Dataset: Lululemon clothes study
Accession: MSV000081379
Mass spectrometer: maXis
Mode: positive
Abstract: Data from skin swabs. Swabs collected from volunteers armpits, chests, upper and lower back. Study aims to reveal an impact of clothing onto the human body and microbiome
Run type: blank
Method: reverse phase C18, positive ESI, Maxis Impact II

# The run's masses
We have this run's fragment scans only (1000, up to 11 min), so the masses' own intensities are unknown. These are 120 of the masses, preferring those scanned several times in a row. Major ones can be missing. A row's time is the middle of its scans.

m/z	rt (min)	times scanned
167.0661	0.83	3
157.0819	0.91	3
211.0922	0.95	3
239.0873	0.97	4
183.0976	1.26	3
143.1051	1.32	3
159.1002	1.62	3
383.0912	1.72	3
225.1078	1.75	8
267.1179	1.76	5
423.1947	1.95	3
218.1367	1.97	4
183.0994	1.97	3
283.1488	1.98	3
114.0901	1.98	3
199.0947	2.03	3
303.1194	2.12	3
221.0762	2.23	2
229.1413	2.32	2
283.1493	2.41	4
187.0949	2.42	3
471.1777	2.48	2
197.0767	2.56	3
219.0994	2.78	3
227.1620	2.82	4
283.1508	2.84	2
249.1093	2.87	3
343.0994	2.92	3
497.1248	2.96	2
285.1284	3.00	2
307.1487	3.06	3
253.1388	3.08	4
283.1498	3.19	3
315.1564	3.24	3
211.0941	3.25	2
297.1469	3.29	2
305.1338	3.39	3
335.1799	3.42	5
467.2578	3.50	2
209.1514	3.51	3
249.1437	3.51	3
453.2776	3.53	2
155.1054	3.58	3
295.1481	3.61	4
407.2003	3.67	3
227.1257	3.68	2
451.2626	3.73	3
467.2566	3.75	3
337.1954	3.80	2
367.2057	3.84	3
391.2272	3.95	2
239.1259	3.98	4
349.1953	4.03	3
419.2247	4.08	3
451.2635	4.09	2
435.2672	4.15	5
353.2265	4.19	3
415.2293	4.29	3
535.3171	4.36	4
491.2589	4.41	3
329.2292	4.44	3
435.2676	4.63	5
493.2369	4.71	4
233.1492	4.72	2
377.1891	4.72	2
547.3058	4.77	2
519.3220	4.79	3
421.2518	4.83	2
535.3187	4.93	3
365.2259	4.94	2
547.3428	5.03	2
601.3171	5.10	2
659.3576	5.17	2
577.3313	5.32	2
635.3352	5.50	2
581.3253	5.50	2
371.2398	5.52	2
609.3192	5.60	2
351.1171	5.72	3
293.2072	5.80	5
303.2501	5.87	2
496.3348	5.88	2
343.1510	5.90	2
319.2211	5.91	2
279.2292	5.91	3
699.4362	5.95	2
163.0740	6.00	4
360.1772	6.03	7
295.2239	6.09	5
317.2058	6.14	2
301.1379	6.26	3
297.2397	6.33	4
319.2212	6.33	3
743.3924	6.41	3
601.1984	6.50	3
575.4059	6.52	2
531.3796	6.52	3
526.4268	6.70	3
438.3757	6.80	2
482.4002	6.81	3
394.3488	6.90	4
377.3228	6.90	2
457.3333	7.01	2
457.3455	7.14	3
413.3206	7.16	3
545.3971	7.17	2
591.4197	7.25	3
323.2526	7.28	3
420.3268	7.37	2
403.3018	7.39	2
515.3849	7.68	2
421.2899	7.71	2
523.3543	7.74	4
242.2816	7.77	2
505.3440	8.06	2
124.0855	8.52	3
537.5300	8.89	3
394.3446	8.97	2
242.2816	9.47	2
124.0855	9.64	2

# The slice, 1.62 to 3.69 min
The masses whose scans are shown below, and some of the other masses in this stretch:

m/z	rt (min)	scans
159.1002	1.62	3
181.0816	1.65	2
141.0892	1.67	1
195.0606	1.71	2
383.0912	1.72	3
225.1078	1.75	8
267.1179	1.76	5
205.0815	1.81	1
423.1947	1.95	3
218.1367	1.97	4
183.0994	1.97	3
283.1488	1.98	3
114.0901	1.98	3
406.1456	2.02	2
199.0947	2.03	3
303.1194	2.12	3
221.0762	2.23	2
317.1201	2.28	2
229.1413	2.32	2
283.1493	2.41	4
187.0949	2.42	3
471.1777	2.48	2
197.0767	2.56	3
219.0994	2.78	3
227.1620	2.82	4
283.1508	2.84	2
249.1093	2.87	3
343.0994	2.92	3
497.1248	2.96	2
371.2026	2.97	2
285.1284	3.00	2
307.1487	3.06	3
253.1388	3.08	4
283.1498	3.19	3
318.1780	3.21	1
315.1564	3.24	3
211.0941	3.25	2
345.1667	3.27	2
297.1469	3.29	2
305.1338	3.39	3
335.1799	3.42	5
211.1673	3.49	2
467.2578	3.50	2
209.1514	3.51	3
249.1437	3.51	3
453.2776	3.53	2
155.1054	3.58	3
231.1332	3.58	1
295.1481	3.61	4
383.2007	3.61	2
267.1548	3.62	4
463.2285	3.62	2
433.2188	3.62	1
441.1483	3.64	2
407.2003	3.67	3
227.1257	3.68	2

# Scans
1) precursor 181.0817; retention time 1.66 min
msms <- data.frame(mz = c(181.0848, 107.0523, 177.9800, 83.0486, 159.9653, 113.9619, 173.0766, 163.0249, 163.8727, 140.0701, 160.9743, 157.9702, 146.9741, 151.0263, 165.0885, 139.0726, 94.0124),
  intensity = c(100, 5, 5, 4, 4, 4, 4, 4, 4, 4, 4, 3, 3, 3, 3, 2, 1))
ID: Tentative composition C8H14NaO3+. This ion alone may not settle the call.

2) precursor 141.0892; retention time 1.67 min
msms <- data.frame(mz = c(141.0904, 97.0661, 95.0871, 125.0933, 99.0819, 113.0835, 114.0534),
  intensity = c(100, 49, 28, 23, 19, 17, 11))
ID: Composition C8H13O2+; not identified further. A better scan would help confirm this. Confidence 0.93.
Assigned peaks:
  141.0904: C8H13O2+ precursor
  99.0819: C6H11O+
  97.0661: C6H9O+
  95.0871: C7H11+
Structure candidates for C8H12O2 [M+H]+, most likely first:
  2-(4-methyl-2-oxocyclopentyl)acetaldehyde, CC1CC(=O)C(CC=O)C1 6%
  2-(3-methylideneoxan-2-yl)acetaldehyde, C=C1CCCOC1CC=O 4%
  cyclohexen-1-yl acetate, CC(=O)OC1=CCCCC1 4%
  5-oxooct-6-enal, CC=CC(=O)CCCC=O 3%
  other 83%

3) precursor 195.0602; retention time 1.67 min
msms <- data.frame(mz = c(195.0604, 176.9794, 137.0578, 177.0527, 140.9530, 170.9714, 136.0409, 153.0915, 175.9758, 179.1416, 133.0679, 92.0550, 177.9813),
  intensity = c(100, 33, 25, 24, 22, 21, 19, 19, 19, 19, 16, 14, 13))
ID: Tentative composition C8H12NaO4+. A better scan would help confirm this.

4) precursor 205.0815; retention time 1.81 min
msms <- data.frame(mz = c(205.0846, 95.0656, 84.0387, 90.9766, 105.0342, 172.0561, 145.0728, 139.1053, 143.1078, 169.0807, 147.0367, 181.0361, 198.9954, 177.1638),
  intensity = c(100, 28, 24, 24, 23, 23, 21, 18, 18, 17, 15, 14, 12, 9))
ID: Composition C10H14NaO3+; not identified further. This ion alone may not settle the call. Some main peaks are unassigned, so the spectrum may be mixed.

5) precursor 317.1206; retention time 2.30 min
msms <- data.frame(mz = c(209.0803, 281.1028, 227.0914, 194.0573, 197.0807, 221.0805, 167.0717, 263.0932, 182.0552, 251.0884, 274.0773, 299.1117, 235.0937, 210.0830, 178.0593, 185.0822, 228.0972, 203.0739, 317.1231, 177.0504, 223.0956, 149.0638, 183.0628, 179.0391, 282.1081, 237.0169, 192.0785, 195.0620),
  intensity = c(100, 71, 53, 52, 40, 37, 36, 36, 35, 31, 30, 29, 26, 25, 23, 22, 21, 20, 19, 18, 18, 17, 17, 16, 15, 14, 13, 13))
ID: Composition C14H21O8+; not identified further. Possibly formed in the source. Confidence 1.00.
Assigned peaks:
  317.1231: C14H21O8+ precursor
  299.1117: C14H19O7+
  281.1028: C14H17O6+
  263.0932: C14H15O5+
  227.0914: C11H15O5+
  223.0956: C12H15O4+
  221.0805: C12H13O4+
  209.0803: C11H13O4+
  197.0807: C10H13O4+
  185.0822: C9H13O4+
  167.0717: C9H11O3+

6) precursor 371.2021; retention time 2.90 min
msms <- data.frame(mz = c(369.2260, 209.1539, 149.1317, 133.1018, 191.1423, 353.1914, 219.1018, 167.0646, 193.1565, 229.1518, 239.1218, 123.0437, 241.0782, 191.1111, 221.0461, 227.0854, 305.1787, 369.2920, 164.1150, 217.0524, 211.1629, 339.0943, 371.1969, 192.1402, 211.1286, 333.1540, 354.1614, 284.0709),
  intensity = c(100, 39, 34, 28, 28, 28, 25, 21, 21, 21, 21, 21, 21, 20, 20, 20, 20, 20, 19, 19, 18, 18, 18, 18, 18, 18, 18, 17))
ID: Tentative composition C19H31O7+. A better scan would help confirm this. Some main peaks are unassigned, so the spectrum may be mixed.

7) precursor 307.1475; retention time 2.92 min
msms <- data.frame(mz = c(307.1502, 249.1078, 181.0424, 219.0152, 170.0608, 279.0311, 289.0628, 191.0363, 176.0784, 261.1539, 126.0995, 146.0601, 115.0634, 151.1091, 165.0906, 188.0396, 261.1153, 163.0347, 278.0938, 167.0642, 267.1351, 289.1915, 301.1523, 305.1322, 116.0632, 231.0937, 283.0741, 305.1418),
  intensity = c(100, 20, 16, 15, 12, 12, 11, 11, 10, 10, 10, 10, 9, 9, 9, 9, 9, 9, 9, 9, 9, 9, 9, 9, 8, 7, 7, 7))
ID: Tentative composition C15H24NaO5+. This ion alone may not settle the call.

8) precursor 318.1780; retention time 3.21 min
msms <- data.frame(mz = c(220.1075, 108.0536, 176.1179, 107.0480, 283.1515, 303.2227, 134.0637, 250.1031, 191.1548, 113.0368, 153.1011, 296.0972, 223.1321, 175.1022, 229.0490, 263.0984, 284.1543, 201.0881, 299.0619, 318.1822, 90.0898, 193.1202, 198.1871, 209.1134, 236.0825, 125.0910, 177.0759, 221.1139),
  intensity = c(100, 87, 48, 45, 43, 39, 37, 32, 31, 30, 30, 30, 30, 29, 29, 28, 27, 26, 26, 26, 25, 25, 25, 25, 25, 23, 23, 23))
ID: Low-mass fragments fit 90.0898 C4H12NO+.

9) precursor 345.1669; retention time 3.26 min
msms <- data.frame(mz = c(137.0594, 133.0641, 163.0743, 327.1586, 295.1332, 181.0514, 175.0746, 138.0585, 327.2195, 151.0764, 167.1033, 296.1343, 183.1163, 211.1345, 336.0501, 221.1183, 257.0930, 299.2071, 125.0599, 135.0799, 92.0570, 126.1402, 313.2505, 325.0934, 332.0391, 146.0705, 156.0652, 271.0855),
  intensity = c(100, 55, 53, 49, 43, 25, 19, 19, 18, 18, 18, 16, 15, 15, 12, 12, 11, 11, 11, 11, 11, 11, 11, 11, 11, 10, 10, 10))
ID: Composition C20H25O5+; not identified further. Confidence 1.00.
Assigned peaks:
  327.1586: C20H23O4+
  295.1332: C19H19O3+
  221.1183: C13H17O3+
  211.1345: C12H19O3+
  183.1163: C14H15+
  181.0514: C9H9O4+
  175.0746: C11H11O2+
  163.0743: C10H11O2+
  151.0764: C9H11O2+
  137.0594: C8H9O2+
  135.0799: C9H11O+
  133.0641: C9H9O+
  125.0599: C7H9O2+

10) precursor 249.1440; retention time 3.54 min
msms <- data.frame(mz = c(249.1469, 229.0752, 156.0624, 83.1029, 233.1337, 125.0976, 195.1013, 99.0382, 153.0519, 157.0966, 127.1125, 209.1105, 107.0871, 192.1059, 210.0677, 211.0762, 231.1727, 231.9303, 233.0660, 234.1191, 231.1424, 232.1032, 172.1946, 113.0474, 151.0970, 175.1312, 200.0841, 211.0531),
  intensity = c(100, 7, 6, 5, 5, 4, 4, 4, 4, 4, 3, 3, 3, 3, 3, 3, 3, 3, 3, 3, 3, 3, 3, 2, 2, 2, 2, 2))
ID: Tentative composition C13H22NaO3+. This ion alone may not settle the call.

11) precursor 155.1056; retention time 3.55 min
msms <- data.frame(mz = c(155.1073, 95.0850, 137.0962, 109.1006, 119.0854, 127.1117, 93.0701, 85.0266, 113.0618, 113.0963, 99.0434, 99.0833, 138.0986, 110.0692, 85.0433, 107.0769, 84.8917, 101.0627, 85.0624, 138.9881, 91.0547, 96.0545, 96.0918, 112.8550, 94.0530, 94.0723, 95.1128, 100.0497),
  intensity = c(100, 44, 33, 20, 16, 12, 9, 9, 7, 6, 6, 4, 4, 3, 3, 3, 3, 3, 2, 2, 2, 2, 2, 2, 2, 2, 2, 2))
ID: Composition C9H15O2+; not identified further. Confidence 1.00.
Assigned peaks:
  155.1073: C9H15O2+ precursor
  137.0962: C9H13O+
  127.1117: C8H15O+
  119.0854: C9H11+
  113.0963: C7H13O+
  109.1006: C8H13+
  99.0434: C5H7O2+
  95.0850: C7H11+
  93.0701: C7H9+
  91.0547: C7H7+
  85.0266: C4H5O2+

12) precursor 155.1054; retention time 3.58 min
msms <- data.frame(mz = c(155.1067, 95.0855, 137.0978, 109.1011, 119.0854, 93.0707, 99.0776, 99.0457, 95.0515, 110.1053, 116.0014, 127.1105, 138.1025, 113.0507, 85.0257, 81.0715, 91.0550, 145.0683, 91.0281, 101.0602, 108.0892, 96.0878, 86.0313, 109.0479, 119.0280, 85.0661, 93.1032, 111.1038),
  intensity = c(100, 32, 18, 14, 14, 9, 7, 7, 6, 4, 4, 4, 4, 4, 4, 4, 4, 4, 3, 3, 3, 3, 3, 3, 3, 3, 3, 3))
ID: C9H15O2+; most likely C9H14O2 as [M+H]+. No structure assigned. Confidence 0.94.
Assigned peaks:
  155.1067: C9H15O2+ precursor
  137.0978: C9H13O+
  127.1105: C8H15O+
  119.0854: C9H11+
  109.1011: C8H13+
  101.0602: C5H9O2+
  99.0457: C5H7O2+
  95.0855: C7H11+
  93.0707: C7H9+
  91.0550: C7H7+
  85.0661: C5H9O+
  81.0715: C6H9+
Structure candidates for C9H14O2 [M+H]+, most likely first:
  Octahydrocoumarin, trans-(-)-, O=C1CCC2CCCCC2O1 33%
  5-pent-1-enyloxolan-2-one, CCCC=CC1CCC(=O)O1 18%
  5-(3-methylbut-1-enyl)oxolan-2-one, CC(C)C=CC1CCC(=O)O1 5%
  5-(2,2-dimethylcyclopropyl)oxolan-2-one, CC1(C)CC1C1CCC(=O)O1 3%
  other 41%

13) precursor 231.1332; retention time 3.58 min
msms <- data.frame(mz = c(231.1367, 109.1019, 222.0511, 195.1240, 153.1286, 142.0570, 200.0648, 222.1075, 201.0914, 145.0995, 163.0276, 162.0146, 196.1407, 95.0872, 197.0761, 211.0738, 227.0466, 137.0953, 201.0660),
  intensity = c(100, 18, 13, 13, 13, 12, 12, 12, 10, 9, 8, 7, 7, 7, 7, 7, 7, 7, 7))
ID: Composition C13H20NaO2+; not identified further. This ion alone may not settle the call.

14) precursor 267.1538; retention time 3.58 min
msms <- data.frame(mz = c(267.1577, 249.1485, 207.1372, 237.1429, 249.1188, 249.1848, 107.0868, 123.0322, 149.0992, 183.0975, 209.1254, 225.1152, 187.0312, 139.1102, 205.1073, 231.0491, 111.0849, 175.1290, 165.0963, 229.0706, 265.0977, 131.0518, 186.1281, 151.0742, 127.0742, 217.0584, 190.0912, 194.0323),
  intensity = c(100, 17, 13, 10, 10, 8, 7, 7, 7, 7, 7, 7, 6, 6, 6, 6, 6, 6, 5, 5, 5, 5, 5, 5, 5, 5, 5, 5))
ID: Mass differences fit CH2O to 237.1429. Low-mass fragments fit 107.0868 C8H11+.

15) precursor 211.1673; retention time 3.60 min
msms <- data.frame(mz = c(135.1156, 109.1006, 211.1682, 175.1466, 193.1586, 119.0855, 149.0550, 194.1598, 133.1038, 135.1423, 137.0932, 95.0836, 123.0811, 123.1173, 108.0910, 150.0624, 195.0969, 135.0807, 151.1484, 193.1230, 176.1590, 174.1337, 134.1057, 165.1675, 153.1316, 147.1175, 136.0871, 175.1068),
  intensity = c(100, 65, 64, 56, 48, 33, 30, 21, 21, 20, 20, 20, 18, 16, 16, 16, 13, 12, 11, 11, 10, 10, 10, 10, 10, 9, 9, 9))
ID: C13H23O2+; most likely C13H22O2 as [M+H]+. No structure assigned. A better scan would help confirm this. Confidence 0.77.
Assigned peaks:
  211.1682: C13H23O2+ precursor
  193.1586: C13H21O+
  175.1466: C13H19+
  151.1484: C11H19+
  147.1175: C11H15+
  135.1156: C10H15+
  123.1173: C9H15+
  123.0811: C8H11O+
  109.1006: C8H13+

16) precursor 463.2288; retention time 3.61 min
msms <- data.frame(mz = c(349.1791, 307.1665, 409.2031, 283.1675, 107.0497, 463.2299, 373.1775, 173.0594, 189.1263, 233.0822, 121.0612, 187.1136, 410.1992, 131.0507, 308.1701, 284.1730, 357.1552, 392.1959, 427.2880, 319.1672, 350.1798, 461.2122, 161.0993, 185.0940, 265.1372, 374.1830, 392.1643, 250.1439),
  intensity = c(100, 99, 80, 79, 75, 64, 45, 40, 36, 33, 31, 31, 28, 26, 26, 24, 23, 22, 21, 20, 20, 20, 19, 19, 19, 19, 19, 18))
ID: C25H35O8+; most likely C25H34O8 as [M+H]+. No structure assigned. Confidence 0.91.
Assigned peaks:
  463.2299: C25H35O8+ precursor
  409.2031: C25H29O5+
  373.1775: C25H25O3+
  357.1552: C17H25O8+
  349.1791: C23H25O3+
  319.1672: C22H23O2+
  283.1675: C19H23O2+
  233.0822: C13H13O4+
  189.1263: C13H17O+
  187.1136: C13H15O+
  185.0940: C13H13O+
  173.0594: C11H9O2+
  131.0507: C9H7O+
  107.0497: C7H7O+
Structure candidates for C25H34O8 [M+H]+, most likely first:
  OCC1OC(OC(CCCCc2ccc(O)cc2)CCc2ccc(O)cc2)C(O)C(O)C1O 10%
  other 90%

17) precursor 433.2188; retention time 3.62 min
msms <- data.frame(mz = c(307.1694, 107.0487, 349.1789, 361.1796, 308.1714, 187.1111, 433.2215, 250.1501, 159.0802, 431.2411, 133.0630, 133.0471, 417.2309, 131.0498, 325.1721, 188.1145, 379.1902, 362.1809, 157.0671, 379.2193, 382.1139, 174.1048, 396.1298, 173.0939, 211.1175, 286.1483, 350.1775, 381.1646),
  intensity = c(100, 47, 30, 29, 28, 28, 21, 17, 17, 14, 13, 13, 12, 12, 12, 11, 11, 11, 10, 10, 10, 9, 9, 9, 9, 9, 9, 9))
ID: Tentative composition C24H33O7+. A better scan would help confirm this. Confidence 0.71.
Assigned peaks:
  433.2215: C24H33O7+ precursor
  379.1902: C24H27O4+
  361.1796: C24H25O3+
  349.1789: C23H25O3+
  307.1694: C21H23O2+
  211.1175: C8H19O6+
  187.1111: C13H15O+
  159.0802: C11H11O+
  133.0630: C9H9O+
  131.0498: C9H7O+
  107.0487: C7H7O+
Structure candidates for C24H32O7 [M+H]+, most likely first:
  CCOC(=O)OC1(C(=O)CO)CCC2C3CCC4=CC(=O)C=CC4(C)C3C(O)CC21C 21%
  CCOC(=O)OC1(C(=O)OC)CCC2C3CCC4=CC(=O)C=CC4(C)C3C(O)CC21C 4%
  CCOC(=O)OCC(=O)C1(O)CCC2C3CCC4=CC(=O)C=CC4(C)C3C(O)CC21C 4%
  COCC(=O)OCC(=O)C1(O)CCC2C3CCC4=CC(=O)C=CC4(C)C3C(O)CC21C 3%
  other 68%

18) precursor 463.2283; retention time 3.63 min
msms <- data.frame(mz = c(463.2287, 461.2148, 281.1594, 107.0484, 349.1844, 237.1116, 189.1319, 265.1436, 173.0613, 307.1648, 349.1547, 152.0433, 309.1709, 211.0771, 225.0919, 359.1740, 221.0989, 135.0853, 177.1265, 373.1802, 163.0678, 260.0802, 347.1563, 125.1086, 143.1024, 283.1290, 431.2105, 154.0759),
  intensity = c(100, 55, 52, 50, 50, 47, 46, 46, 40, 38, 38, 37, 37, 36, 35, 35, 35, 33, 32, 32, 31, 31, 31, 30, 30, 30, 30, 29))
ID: Tentative composition C25H35O8+. A better scan would help confirm this. Confidence 0.71.
Assigned peaks:
  463.2287: C25H35O8+ precursor
  431.2105: C24H31O7+
  373.1802: C25H25O3+
  359.1740: C17H27O8+
  349.1844: C16H29O8+
  309.1709: C17H25O5+
  281.1594: C12H25O7+
  265.1436: C15H21O4+
  237.1116: C13H17O4+
  225.0919: C15H13O2+
  211.0771: C14H11O2+
  177.1265: C12H17O+
  173.0613: C11H9O2+
  107.0484: C7H7O+
Structure candidates for C25H34O8 [M+H]+, most likely first:
  OCC1OC(OC(CCCCc2ccc(O)cc2)CCc2ccc(O)cc2)C(O)C(O)C1O 19%
  other 81%

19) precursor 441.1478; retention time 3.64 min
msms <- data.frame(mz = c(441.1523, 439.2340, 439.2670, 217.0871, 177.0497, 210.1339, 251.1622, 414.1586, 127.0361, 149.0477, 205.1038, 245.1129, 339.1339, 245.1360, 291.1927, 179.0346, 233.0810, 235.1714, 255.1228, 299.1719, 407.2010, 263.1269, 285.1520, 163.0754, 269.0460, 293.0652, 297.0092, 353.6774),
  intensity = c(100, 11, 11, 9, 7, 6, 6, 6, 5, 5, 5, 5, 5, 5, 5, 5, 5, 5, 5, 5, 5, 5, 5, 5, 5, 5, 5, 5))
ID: Tentative composition C22H26NaO8+. This ion alone may not settle the call.

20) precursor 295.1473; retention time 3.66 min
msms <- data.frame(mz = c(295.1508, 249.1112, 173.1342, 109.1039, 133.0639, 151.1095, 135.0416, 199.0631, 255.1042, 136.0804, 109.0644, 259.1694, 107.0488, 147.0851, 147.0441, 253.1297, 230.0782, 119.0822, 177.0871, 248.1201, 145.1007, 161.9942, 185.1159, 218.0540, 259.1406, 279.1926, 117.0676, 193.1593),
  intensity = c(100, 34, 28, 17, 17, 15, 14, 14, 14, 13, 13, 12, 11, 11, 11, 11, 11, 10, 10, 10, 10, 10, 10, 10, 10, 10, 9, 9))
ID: Mass differences fit HCl to 259.1694.

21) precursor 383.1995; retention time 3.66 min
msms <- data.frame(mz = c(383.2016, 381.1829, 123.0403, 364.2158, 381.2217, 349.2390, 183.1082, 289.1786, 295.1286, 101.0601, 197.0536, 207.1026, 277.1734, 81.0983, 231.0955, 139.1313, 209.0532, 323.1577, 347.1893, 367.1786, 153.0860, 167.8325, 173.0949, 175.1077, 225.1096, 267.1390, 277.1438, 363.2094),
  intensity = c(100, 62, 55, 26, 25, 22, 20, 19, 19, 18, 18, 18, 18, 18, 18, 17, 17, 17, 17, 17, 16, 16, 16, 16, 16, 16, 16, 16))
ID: Not annotated.

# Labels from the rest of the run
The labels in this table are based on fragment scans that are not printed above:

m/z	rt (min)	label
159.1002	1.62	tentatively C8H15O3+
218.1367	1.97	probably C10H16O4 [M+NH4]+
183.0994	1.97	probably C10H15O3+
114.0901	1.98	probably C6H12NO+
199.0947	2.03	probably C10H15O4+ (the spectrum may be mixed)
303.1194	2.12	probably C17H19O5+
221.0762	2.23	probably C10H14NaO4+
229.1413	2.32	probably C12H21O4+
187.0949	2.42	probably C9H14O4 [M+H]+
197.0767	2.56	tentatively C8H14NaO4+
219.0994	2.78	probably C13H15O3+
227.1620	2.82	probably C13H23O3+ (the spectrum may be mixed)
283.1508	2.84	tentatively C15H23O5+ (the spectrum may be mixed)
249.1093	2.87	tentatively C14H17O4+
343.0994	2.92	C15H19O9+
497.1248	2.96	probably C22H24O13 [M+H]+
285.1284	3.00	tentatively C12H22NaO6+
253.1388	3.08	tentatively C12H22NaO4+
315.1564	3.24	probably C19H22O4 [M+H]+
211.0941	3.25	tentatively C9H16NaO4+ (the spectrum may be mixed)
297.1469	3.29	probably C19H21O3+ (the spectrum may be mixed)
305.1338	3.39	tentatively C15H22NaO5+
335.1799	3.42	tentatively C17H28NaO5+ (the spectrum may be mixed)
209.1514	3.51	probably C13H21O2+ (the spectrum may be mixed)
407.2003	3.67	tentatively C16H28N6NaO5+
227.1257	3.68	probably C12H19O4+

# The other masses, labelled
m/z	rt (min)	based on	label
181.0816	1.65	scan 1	tentatively C8H14NaO3+
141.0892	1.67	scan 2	probably C8H13O2+
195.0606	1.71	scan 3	tentatively C8H12NaO4+
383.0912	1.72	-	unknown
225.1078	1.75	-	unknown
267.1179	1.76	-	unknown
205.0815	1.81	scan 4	probably C10H14NaO3+ (the spectrum may be mixed)
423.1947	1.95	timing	probably [2M+Na]+ of the molecule that gives 218.1367 (C10H16O4)
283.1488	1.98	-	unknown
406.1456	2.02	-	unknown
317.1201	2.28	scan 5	C14H21O8+
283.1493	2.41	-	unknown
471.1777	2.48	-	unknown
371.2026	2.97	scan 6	tentatively C19H31O7+ (the spectrum may be mixed)
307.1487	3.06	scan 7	tentatively C15H24NaO5+
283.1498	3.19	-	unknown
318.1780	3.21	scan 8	unknown
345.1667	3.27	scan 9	C20H25O5+
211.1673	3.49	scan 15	probably C13H22O2 [M+H]+
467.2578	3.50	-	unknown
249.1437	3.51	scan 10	tentatively C13H22NaO3+
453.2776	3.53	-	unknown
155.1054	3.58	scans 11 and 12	probably C9H14O2 [M+H]+
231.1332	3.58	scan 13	probably C13H20NaO2+
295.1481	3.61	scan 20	unknown
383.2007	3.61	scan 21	unknown
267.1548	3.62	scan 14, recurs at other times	unknown (perhaps background, or a peak's tail)
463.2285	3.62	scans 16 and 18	probably C25H34O8 [M+H]+
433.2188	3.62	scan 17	tentatively C24H33O7+
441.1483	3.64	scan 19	tentatively C22H26NaO8+

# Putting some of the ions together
- At 1.97 min, 2 masses probably come from one molecule, C10H16O4: 218.1367 [M+NH4]+ and 423.1947 [2M+Na]+.